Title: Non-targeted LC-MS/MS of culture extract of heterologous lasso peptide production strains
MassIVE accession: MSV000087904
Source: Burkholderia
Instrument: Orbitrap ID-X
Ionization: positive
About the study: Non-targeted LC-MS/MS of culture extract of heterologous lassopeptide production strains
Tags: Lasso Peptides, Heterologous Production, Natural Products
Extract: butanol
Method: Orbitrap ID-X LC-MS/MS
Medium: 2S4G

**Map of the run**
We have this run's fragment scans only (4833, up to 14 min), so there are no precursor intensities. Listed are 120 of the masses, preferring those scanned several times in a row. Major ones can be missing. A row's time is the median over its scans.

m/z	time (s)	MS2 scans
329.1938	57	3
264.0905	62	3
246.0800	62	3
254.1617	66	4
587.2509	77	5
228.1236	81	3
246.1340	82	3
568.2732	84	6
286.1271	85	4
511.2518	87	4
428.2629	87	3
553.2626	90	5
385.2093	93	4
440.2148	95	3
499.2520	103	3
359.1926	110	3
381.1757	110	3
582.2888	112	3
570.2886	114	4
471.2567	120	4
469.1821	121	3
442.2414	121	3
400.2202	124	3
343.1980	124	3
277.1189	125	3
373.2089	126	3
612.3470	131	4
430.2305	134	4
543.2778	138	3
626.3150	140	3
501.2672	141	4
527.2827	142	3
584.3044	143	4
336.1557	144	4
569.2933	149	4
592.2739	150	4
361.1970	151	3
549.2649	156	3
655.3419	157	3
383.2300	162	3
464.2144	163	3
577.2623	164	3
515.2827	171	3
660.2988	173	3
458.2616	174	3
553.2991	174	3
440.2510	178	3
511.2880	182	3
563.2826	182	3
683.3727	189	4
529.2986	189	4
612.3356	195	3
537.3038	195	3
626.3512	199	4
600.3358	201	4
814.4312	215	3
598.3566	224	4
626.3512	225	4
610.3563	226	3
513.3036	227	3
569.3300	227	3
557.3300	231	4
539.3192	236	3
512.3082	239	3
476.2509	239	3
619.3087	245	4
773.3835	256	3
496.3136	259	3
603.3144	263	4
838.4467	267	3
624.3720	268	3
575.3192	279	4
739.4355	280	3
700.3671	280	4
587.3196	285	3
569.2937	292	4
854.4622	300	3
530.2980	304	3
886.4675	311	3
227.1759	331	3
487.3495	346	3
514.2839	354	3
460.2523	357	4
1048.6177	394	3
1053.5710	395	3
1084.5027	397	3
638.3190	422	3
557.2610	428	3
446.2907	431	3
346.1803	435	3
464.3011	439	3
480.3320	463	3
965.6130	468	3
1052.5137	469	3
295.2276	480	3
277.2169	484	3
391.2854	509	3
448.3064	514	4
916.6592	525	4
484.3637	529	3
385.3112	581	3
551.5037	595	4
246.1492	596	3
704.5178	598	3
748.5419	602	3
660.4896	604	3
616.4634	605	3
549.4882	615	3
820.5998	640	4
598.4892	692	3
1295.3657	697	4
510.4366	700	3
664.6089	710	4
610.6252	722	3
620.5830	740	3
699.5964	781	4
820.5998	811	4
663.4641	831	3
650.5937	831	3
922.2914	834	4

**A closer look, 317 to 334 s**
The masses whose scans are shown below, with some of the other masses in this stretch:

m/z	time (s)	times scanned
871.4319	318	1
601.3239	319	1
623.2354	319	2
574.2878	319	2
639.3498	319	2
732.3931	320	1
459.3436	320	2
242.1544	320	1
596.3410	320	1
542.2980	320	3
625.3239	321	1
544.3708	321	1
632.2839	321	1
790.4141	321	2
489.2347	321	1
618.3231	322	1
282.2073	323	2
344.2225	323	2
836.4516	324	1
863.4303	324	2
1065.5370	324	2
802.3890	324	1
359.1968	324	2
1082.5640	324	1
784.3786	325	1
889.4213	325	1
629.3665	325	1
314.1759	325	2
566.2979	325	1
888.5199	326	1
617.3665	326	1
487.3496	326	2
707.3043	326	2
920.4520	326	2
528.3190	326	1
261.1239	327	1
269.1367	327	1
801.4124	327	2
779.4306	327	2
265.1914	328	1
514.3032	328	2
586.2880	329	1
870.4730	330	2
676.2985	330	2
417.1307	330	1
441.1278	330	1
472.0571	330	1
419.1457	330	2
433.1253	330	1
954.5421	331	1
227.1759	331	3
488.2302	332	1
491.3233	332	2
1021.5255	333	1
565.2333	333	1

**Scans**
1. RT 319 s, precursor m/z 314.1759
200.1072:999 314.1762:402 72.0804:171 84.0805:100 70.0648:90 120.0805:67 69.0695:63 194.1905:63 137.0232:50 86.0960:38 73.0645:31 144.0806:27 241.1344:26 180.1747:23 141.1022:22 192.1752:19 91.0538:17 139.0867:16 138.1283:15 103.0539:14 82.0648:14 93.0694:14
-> Best ion formula, uncertain: C19H24NO3+. Estimated probability 0.81.
Annotated peaks:
m/z 69.0695 C5H9+
m/z 70.0648 C4H8N+
m/z 72.0804 C4H10N+
m/z 84.0805 C5H10N+
m/z 120.0805 C8H10N+
m/z 137.0232 C7H5O3+
m/z 200.1072 C13H14NO+
m/z 314.1762 precursor

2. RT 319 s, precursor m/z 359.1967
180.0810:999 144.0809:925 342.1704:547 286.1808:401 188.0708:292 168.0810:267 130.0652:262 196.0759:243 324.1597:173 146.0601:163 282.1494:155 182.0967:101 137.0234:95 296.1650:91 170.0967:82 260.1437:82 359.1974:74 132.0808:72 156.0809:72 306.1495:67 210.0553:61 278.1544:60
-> C20H27N2O4+; most likely C20H26N2O4 as [M+H]+. No structure assigned. Estimated probability 0.88.
Chance of each structure for C20H26N2O4 [M+H]+:
O=C(O)CCCCCCCC1NC(C(=O)O)Cc2c1[nH]c1ccccc21 (in silico) 0.15
something else 0.85
Annotated peaks:
m/z 130.0652 C9H8N+
m/z 132.0808 C9H10N+
m/z 137.0234 C7H5O3+
m/z 144.0809 C10H10N+
m/z 146.0601 C9H8NO+
m/z 156.0809 C11H10N+
m/z 168.0810 C12H10N+
m/z 170.0967 C12H12N+
m/z 180.0810 C13H10N+
m/z 182.0967 C13H12N+
m/z 188.0708 C11H10NO2+
m/z 196.0759 C13H10NO+
m/z 260.1437 C19H18N+
m/z 278.1544 C19H20NO+
m/z 282.1494 C18H20NO2+
m/z 286.1808 C18H24NO2+
m/z 296.1650 C19H22NO2+
m/z 306.1495 C20H20NO2+
m/z 324.1597 C20H22NO3+
m/z 342.1704 C20H24NO4+
m/z 359.1974 precursor

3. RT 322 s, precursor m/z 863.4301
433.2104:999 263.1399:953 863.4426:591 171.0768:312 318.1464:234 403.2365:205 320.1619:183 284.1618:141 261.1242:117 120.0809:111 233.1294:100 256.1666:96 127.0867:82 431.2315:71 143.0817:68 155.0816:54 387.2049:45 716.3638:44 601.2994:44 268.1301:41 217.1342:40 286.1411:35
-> C43H59N8O11+; most likely C43H58N8O11 as [M+H]+. No structure assigned. A better scan would help confirm this. Estimated probability 0.83.
Annotated peaks:
m/z 120.0809 C8H10N+
m/z 127.0867 C6H11N2O+
m/z 143.0817 C6H11N2O2+
m/z 155.0816 C7H11N2O2+
m/z 171.0768 C7H11N2O3+
m/z 217.1342 C13H17N2O+
m/z 233.1294 C13H17N2O2+
m/z 256.1666 C12H22N3O3+
m/z 261.1242 C14H17N2O3+
m/z 263.1399 C14H19N2O3+
m/z 318.1464 C17H16N7+
m/z 387.2049 C21H23N8+
m/z 403.2365 C22H27N8+
m/z 433.2104 C22H25N8O2+

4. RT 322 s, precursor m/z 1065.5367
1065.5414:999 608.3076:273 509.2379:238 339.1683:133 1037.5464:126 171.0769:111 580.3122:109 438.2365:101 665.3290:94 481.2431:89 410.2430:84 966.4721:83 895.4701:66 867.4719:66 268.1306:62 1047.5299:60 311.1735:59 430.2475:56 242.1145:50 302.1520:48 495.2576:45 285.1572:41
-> Low-mass fragments fit 171.0769 C7H11N2O3+.

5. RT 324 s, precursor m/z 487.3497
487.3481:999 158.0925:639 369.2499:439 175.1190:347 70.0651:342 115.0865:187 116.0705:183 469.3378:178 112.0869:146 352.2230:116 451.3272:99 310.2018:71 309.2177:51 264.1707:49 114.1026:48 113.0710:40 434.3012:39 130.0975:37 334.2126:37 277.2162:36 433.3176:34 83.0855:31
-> C24H47N4O6+; most likely C24H46N4O6 as [M+H]+. No structure assigned. Estimated probability 0.99.
Annotated peaks:
m/z 70.0651 C4H8N+
m/z 83.0855 C6H11+
m/z 112.0869 C5H10N3+
m/z 113.0710 C5H9N2O+
m/z 114.1026 C5H12N3+
m/z 115.0865 C5H11N2O+
m/z 116.0705 C5H10NO2+
m/z 130.0975 C5H12N3O+
m/z 158.0925 C6H12N3O2+
m/z 175.1190 C6H15N4O2+
m/z 264.1707 C14H22N3O2+
m/z 277.2162 C18H29O2+
m/z 309.2177 C17H29N2O3+
m/z 310.2018 C17H28NO4+
m/z 369.2499 C18H33N4O4+
m/z 433.3176 C24H41N4O3+
m/z 434.3012 C24H40N3O4+
m/z 451.3272 C24H43N4O4+
m/z 469.3378 C24H45N4O5+
m/z 487.3481 precursor

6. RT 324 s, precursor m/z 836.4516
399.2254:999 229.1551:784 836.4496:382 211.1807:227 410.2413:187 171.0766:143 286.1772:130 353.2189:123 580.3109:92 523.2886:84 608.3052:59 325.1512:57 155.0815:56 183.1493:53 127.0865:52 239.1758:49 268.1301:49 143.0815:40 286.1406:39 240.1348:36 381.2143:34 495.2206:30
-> Low-mass fragments fit 171.0766 C7H11N2O3+, 155.0815 C7H11N2O2+, 127.0865 C6H11N2O+.

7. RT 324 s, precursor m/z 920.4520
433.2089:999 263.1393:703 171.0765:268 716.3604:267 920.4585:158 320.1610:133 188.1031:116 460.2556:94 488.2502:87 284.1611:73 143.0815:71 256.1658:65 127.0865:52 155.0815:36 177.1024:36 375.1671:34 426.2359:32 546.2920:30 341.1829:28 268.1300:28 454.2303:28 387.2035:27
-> C45H62N9O12+; most likely C45H61N9O12 as [M+H]+. No structure assigned. Estimated probability 0.71.
Annotated peaks:
m/z 127.0865 C6H11N2O+
m/z 143.0815 C6H11N2O2+
m/z 171.0765 C7H11N2O3+
m/z 188.1031 C7H14N3O3+
m/z 256.1658 C12H22N3O3+
m/z 263.1393 C14H19N2O3+
m/z 920.4585 precursor

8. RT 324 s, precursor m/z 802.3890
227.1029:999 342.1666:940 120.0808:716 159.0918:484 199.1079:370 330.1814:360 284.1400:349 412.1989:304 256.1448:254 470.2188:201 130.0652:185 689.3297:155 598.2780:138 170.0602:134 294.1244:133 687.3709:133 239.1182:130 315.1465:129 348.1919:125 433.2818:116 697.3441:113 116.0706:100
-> C40H52N9O9+; most likely C40H51N9O9 as [M+H]+. No structure assigned. A better scan would help confirm this. Estimated probability 0.87.
Chance of each structure for C40H51N9O9 [M+H]+:
CC(C)C(NC(=O)C(CCC(N)=O)NC(=O)C(Cc1c[nH]c2ccccc12)NC(=O)C1CCCN1C(=O)C(N)Cc1c[nH]c2ccccc12)C(=O)NC(CO)C(=O)O (in silico) 0.14
something else 0.86
Annotated peaks:
m/z 116.0706 C5H10NO2+
m/z 120.0808 C8H10N+
m/z 130.0652 C9H8N+
m/z 159.0918 C10H11N2+
m/z 170.0602 C11H8NO+
m/z 199.1079 C9H15N2O3+
m/z 227.1029 C10H15N2O4+
m/z 239.1182 C15H15N2O+
m/z 256.1448 C15H18N3O+
m/z 284.1400 C16H18N3O2+
m/z 294.1244 C17H16N3O2+
m/z 330.1814 C18H24N3O3+
m/z 689.3297 C36H45N6O8+
m/z 697.3441 C37H45N8O6+

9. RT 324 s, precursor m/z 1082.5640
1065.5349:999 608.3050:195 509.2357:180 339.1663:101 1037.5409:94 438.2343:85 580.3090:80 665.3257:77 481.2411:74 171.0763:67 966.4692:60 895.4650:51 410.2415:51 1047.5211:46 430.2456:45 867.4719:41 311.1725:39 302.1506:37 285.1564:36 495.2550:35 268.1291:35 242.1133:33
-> Best ion formula, uncertain: C55H76N11O12+. Another ion of the same compound would help confirm this.

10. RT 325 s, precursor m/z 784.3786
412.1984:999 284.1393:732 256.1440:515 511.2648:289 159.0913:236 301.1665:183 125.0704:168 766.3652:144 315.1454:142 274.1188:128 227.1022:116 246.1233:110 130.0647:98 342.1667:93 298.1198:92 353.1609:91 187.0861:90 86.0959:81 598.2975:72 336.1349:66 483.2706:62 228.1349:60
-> Comes out with scan 8, and the two masses fit one molecule, C40H51N9O9, as [M+H]+ there and [M+H-H2O]+ here. So this ion is probably C40H50N9O8+.
Annotated peaks:
m/z 86.0959 C5H12N+
m/z 125.0704 C6H9N2O+
m/z 130.0647 C9H8N+
m/z 159.0913 C10H11N2+
m/z 187.0861 C11H11N2O+
m/z 227.1022 C10H15N2O4+
m/z 228.1349 C10H18N3O3+
m/z 246.1233 C13H16N3O2+
m/z 256.1440 C15H18N3O+
m/z 274.1188 C14H16N3O3+
m/z 284.1393 C16H18N3O2+
m/z 298.1198 C16H16N3O3+
m/z 301.1665 C16H21N4O2+
m/z 315.1454 C16H19N4O3+
m/z 336.1349 C19H18N3O3+
m/z 598.2975 C29H40N7O7+
m/z 766.3652 C40H48N9O7+

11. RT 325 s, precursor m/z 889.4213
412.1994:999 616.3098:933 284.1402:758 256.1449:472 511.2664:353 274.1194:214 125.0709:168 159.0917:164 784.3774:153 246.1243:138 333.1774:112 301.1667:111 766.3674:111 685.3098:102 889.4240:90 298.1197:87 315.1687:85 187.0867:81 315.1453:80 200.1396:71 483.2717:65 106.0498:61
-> Low-mass fragments fit 159.0917 C10H11N2+, 125.0709 C6H9N2O+, 106.0498 C3H8NO3+.

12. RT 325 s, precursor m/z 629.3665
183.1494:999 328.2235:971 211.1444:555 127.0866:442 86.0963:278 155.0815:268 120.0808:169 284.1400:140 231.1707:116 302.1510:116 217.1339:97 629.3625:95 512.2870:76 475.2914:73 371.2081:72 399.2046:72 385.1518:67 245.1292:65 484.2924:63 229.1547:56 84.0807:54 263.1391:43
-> Tentatively CCC(C)C(NC(=O)C1CCCN1C(=O)C(Cc1ccccc1)NC(=O)C1CCCN1C(=O)CN)C(=O)NC(C(=O)O)C(C)C or a related isomer (C32H48N6O7, [M+H]+). Estimated probability 0.52. Class: Polypeptides.
Chance of each structure for C32H48N6O7 [M+H]+:
CCC(C)C(NC(=O)C1CCCN1C(=O)C(Cc1ccccc1)NC(=O)C1CCCN1C(=O)CN)C(=O)NC(C(=O)O)C(C)C 0.42
CC(C)CC(NC(=O)C1CCCN1C(=O)C(Cc1ccccc1)NC(=O)C1CCCN1C(=O)CN)C(=O)NC(C(=O)O)C(C)C (in silico) 0.07
something else 0.51
Annotated peaks:
m/z 84.0807 C5H10N+
m/z 86.0963 C5H12N+
m/z 120.0808 C8H10N+
m/z 127.0866 C6H11N2O+
m/z 155.0815 C7H11N2O2+
m/z 183.1494 C10H19N2O+
m/z 211.1444 C11H19N2O2+
m/z 217.1339 C13H17N2O+
m/z 229.1547 C11H21N2O3+
m/z 231.1707 C11H23N2O3+
m/z 245.1292 C14H17N2O2+
m/z 263.1391 C14H19N2O3+
m/z 284.1400 C16H18N3O2+
m/z 302.1510 C16H20N3O3+
m/z 328.2235 C16H30N3O4+
m/z 385.1518 C19H21N4O5+
m/z 475.2914 C25H39N4O5+
m/z 484.2924 C26H38N5O4+
m/z 512.2870 C27H38N5O5+
m/z 629.3625 precursor

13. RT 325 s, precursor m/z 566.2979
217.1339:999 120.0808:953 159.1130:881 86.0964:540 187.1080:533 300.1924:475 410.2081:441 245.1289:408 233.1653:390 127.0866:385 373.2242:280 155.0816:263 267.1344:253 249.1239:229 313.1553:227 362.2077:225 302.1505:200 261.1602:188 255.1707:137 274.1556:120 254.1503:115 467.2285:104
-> C30H40N5O6+; most likely C30H39N5O6 as [M+H]+. No structure assigned. Estimated probability 0.99.
Chance of each structure for C30H39N5O6 [M+H]+:
CC(C)C(N)C(=O)NCC(=O)N1CCCC1C(=O)NC(Cc1ccccc1)C(=O)NC(Cc1ccccc1)C(=O)O (in silico) 0.12
something else 0.88
Annotated peaks:
m/z 86.0964 C5H12N+
m/z 120.0808 C8H10N+
m/z 127.0866 C6H11N2O+
m/z 155.0816 C7H11N2O2+
m/z 159.1130 C7H15N2O2+
m/z 187.1080 C8H15N2O3+
m/z 217.1339 C13H17N2O+
m/z 233.1653 C14H21N2O+
m/z 245.1289 C14H17N2O2+
m/z 249.1239 C13H17N2O3+
m/z 254.1503 C12H20N3O3+
m/z 255.1707 C13H23N2O3+
m/z 261.1602 C15H21N2O2+
m/z 267.1344 C13H19N2O4+
m/z 274.1556 C15H20N3O2+
m/z 300.1924 C14H26N3O4+
m/z 302.1505 C16H20N3O3+
m/z 313.1553 C18H21N2O3+
m/z 362.2077 C19H28N3O4+
m/z 373.2242 C20H29N4O3+
m/z 410.2081 C23H28N3O4+
m/z 467.2285 C25H31N4O5+

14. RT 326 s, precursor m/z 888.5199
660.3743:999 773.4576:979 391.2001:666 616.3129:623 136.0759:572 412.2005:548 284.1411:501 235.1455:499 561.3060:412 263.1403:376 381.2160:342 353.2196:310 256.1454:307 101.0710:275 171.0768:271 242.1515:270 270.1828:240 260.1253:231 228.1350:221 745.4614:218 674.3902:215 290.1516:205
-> Best ion formula, uncertain: C43H70N9O11+. Another ion of the same compound would help confirm this. Estimated probability 0.64.
Annotated peaks:
m/z 101.0710 C4H9N2O+
m/z 136.0759 C8H10NO+
m/z 171.0768 C7H11N2O3+
m/z 228.1350 C10H18N3O3+
m/z 256.1454 C15H18N3O+
m/z 263.1403 C14H19N2O3+
m/z 284.1411 C18H20O3+•
m/z 391.2001 C20H23N8O+
m/z 616.3129 C33H46NO10+

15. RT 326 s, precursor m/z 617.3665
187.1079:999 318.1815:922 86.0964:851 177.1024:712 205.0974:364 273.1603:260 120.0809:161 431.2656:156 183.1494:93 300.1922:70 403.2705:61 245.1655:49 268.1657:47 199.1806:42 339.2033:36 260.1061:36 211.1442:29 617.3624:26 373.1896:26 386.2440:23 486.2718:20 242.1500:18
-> C31H49N6O7+; most likely C31H48N6O7 as [M+H]+. No structure assigned. Estimated probability 0.93.
Annotated peaks:
m/z 86.0964 C5H12N+
m/z 120.0809 C8H10N+
m/z 177.1024 C10H13N2O+
m/z 183.1494 C10H19N2O+
m/z 187.1079 C8H15N2O3+
m/z 199.1806 C11H23N2O+
m/z 205.0974 C11H13N2O2+
m/z 245.1655 C15H21N2O+
m/z 268.1657 C13H22N3O3+
m/z 273.1603 C16H21N2O2+
m/z 300.1922 C14H26N3O4+
m/z 318.1815 C17H24N3O3+
m/z 431.2656 C23H35N4O4+
m/z 617.3624 precursor

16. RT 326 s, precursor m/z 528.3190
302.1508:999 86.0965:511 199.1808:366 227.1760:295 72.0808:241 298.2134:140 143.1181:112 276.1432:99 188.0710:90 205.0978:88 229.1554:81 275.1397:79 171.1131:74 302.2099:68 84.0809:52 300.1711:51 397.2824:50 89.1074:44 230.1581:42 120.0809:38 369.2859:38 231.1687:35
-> C28H42N5O5+; most likely C28H41N5O5 as [M+H]+. No structure assigned. Estimated probability 0.71.
Annotated peaks:
m/z 72.0808 C4H10N+
m/z 84.0809 C5H10N+
m/z 86.0965 C5H12N+
m/z 89.1074 C4H13N2+
m/z 143.1181 C7H15N2O+
m/z 171.1131 C8H15N2O2+
m/z 188.0710 C11H10NO2+
m/z 199.1808 C11H23N2O+
m/z 205.0978 C11H13N2O2+
m/z 227.1760 C12H23N2O2+
m/z 229.1554 C11H21N2O3+
m/z 275.1397 C15H19N2O3+
m/z 298.2134 C15H28N3O3+
m/z 300.1711 C17H22N3O2+
m/z 302.1508 C16H20N3O3+

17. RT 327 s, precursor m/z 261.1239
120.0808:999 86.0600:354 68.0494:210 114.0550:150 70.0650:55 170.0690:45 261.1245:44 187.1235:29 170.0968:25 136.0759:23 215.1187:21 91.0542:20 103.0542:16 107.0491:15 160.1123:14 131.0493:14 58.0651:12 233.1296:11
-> Tentative: cyclo(Phe-4-Hyp) (C14H16N2O3, [M+H]+), C1(Cc2ccccc2)NC(=O)C2CC(O)CN2C1=O, or a close isomer.
Annotated peaks:
m/z 58.0651 C3H8N+
m/z 68.0494 C4H6N+
m/z 70.0650 C4H8N+
m/z 86.0600 C4H8NO+
m/z 91.0542 C7H7+
m/z 103.0542 C8H7+
m/z 114.0550 C5H8NO2+
m/z 120.0808 C8H10N+
m/z 131.0493 C9H7O+
m/z 160.1123 C11H14N+
m/z 187.1235 C12H15N2+
m/z 215.1187 C13H15N2O+
m/z 261.1245 precursor

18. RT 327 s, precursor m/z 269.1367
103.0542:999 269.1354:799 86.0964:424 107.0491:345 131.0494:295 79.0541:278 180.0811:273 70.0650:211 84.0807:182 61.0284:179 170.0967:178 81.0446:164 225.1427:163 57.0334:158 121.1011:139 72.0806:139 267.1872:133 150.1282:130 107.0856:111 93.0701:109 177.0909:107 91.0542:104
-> Low-mass fragments fit 170.0967 C12H12N+, 150.1282 C10H16N+, 121.1011 C9H13+, 107.0856 C8H11+, 107.0491 C7H7O+, 103.0542 C8H7+, 93.0701 C7H9+, 91.0542 C7H7+, 86.0964 C5H12N+, 84.0807 C5H10N+, 81.0446 C4H5N2+, 79.0541 C6H7+, 72.0806 C4H10N+, 70.0650 C4H8N+, 61.0284 C2H5O2+, 57.0334 C3H5O+.

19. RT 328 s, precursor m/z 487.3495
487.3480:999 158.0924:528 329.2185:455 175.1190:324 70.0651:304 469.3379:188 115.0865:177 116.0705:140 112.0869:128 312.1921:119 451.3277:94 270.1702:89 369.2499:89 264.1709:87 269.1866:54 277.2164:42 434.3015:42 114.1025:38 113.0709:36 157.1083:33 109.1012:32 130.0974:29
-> C24H47N4O6+; most likely C24H46N4O6 as [M+H]+. No structure assigned. Estimated probability 0.97.
Annotated peaks:
m/z 70.0651 C4H8N+
m/z 109.1012 C8H13+
m/z 112.0869 C5H10N3+
m/z 113.0709 C5H9N2O+
m/z 114.1025 C5H12N3+
m/z 115.0865 C5H11N2O+
m/z 116.0705 C5H10NO2+
m/z 130.0974 C5H12N3O+
m/z 157.1083 C6H13N4O+
m/z 158.0924 C6H12N3O2+
m/z 175.1190 C6H15N4O2+
m/z 264.1709 C14H22N3O2+
m/z 269.1866 C14H25N2O3+
m/z 270.1702 C14H24NO4+
m/z 277.2164 C18H29O2+
m/z 312.1921 C15H26N3O4+
m/z 329.2185 C15H29N4O4+
m/z 369.2499 C18H33N4O4+
m/z 434.3015 C24H40N3O4+
m/z 451.3277 C24H43N4O4+
m/z 469.3379 C24H45N4O5+
m/z 487.3480 precursor

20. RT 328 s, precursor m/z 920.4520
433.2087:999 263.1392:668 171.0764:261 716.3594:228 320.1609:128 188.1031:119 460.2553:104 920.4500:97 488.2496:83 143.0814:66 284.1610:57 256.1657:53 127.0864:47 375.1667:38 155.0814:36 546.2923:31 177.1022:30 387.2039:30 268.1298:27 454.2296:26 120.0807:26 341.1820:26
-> C45H62N9O12+; most likely C45H61N9O12 as [M+H]+. No structure assigned. Estimated probability 0.71.
Annotated peaks:
m/z 127.0864 C6H11N2O+
m/z 143.0814 C6H11N2O2+
m/z 171.0764 C7H11N2O3+
m/z 188.1031 C7H14N3O3+
m/z 256.1657 C12H22N3O3+
m/z 263.1392 C14H19N2O3+
m/z 920.4500 precursor

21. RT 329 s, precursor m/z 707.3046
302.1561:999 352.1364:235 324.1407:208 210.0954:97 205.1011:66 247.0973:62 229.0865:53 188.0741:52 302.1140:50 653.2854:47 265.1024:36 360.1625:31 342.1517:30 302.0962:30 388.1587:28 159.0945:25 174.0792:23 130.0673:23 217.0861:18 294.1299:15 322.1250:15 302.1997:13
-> Not annotated.

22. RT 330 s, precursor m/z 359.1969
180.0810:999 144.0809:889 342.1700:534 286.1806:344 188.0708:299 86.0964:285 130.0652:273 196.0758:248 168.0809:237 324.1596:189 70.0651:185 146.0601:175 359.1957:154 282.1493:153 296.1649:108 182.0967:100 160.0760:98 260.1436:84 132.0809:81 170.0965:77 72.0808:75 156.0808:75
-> C20H27N2O4+; most likely C20H26N2O4 as [M+H]+. No structure assigned. Estimated probability 0.86.
Chance of each structure for C20H26N2O4 [M+H]+:
O=C(O)CCCCCCCC1NC(C(=O)O)Cc2c1[nH]c1ccccc21 (in silico) 0.15
something else 0.85
Annotated peaks:
m/z 70.0651 C4H8N+
m/z 72.0808 C4H10N+
m/z 86.0964 C5H12N+
m/z 130.0652 C9H8N+
m/z 132.0809 C9H10N+
m/z 144.0809 C10H10N+
m/z 146.0601 C9H8NO+
m/z 156.0808 C11H10N+
m/z 160.0760 C10H10NO+
m/z 168.0809 C12H10N+
m/z 170.0965 C12H12N+
m/z 180.0810 C13H10N+
m/z 182.0967 C13H12N+
m/z 188.0708 C11H10NO2+
m/z 196.0758 C13H10NO+
m/z 260.1436 C19H18N+
m/z 282.1493 C18H20NO2+
m/z 286.1806 C18H24NO2+
m/z 296.1649 C19H22NO2+
m/z 324.1596 C20H22NO3+
m/z 342.1700 C20H24NO4+
m/z 359.1957 precursor

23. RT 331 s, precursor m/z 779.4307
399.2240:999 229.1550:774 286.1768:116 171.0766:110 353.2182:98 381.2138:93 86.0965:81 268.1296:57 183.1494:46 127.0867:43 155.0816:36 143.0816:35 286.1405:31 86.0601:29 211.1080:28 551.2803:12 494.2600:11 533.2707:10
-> Low-mass fragments fit 171.0766 C7H11N2O3+, 86.0965 C5H12N+.

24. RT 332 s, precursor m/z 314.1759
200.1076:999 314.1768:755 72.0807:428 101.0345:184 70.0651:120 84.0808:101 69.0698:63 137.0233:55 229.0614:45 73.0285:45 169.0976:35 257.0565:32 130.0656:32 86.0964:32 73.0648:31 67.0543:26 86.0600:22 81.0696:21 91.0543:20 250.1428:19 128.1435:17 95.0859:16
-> Best ion formula, uncertain: C19H24NO3+. Estimated probability 0.81.
Annotated peaks:
m/z 69.0698 C5H9+
m/z 70.0651 C4H8N+
m/z 72.0807 C4H10N+
m/z 73.0285 C3H5O2+
m/z 84.0808 C5H10N+
m/z 137.0233 C7H5O3+
m/z 200.1076 C13H14NO+
m/z 314.1768 precursor

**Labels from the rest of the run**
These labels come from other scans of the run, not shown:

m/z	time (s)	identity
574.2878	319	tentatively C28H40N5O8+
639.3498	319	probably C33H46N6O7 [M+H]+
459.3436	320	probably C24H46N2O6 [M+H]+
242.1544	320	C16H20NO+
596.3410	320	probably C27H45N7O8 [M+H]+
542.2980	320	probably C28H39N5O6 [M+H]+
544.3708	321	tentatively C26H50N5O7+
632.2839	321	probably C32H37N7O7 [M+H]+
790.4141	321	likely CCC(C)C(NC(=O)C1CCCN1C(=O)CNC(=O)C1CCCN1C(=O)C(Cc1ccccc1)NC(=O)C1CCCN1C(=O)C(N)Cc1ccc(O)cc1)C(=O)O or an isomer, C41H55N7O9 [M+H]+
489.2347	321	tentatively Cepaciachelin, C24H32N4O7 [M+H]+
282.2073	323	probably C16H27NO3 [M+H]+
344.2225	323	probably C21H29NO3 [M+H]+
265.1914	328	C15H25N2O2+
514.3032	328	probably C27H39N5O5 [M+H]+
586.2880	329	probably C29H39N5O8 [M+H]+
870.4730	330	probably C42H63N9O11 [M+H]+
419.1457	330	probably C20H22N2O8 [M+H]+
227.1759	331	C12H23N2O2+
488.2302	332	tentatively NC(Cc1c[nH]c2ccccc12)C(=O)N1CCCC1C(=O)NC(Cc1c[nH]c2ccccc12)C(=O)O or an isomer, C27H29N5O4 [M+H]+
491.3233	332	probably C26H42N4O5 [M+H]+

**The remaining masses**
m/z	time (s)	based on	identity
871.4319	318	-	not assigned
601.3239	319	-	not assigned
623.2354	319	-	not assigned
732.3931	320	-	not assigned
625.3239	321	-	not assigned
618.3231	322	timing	probably [M+Na]+ of the molecule that gives 596.3410 (C27H45N7O8)
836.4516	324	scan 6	not assigned
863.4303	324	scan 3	probably C43H58N8O11 [M+H]+
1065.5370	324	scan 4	not assigned
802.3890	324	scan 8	probably C40H51N9O9 [M+H]+
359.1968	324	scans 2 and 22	probably C20H26N2O4 [M+H]+
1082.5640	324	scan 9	tentatively C55H76N11O12+
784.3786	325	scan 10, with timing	probably [M+H-H2O]+ of the molecule that gives 802.3890 (C40H51N9O9)
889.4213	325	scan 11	not assigned
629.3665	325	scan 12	tentatively CCC(C)C(NC(=O)C1CCCN1C(=O)C(Cc1ccccc1)NC(=O)C1CCCN1C(=O)CN)C(=O)NC(C(=O)O)C(C)C or an isomer, C32H48N6O7 [M+H]+
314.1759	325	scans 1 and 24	tentatively C19H24NO3+
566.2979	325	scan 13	probably C30H39N5O6 [M+H]+
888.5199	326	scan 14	tentatively C43H70N9O11+
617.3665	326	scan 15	probably C31H48N6O7 [M+H]+
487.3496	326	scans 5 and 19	probably C24H46N4O6 [M+H]+
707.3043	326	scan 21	not assigned
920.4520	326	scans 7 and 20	probably C45H61N9O12 [M+H]+
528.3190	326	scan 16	probably C28H41N5O5 [M+H]+
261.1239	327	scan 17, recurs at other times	tentatively cyclo(Phe-4-Hyp) or an isomer, C14H16N2O3 [M+H]+ (perhaps background, or a peak's tail)
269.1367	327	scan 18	not assigned
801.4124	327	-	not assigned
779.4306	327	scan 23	not assigned
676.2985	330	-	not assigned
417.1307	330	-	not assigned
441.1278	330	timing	probably [M+Na]+ of the molecule that gives 419.1457 (C20H22N2O8)
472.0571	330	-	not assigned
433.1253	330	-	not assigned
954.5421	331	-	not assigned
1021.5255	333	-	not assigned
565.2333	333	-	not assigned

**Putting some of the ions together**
- At 320 s, 2 masses probably come from one molecule, C27H45N7O8: 596.3410 [M+H]+ and 618.3231 [M+Na]+.
- At 324 s, 2 masses probably come from one molecule, C40H51N9O9: 802.3890 [M+H]+ and 784.3786 [M+H-H2O]+.
- At 330 s, 2 masses probably come from one molecule, C20H22N2O8: 419.1457 [M+H]+ and 441.1278 [M+Na]+.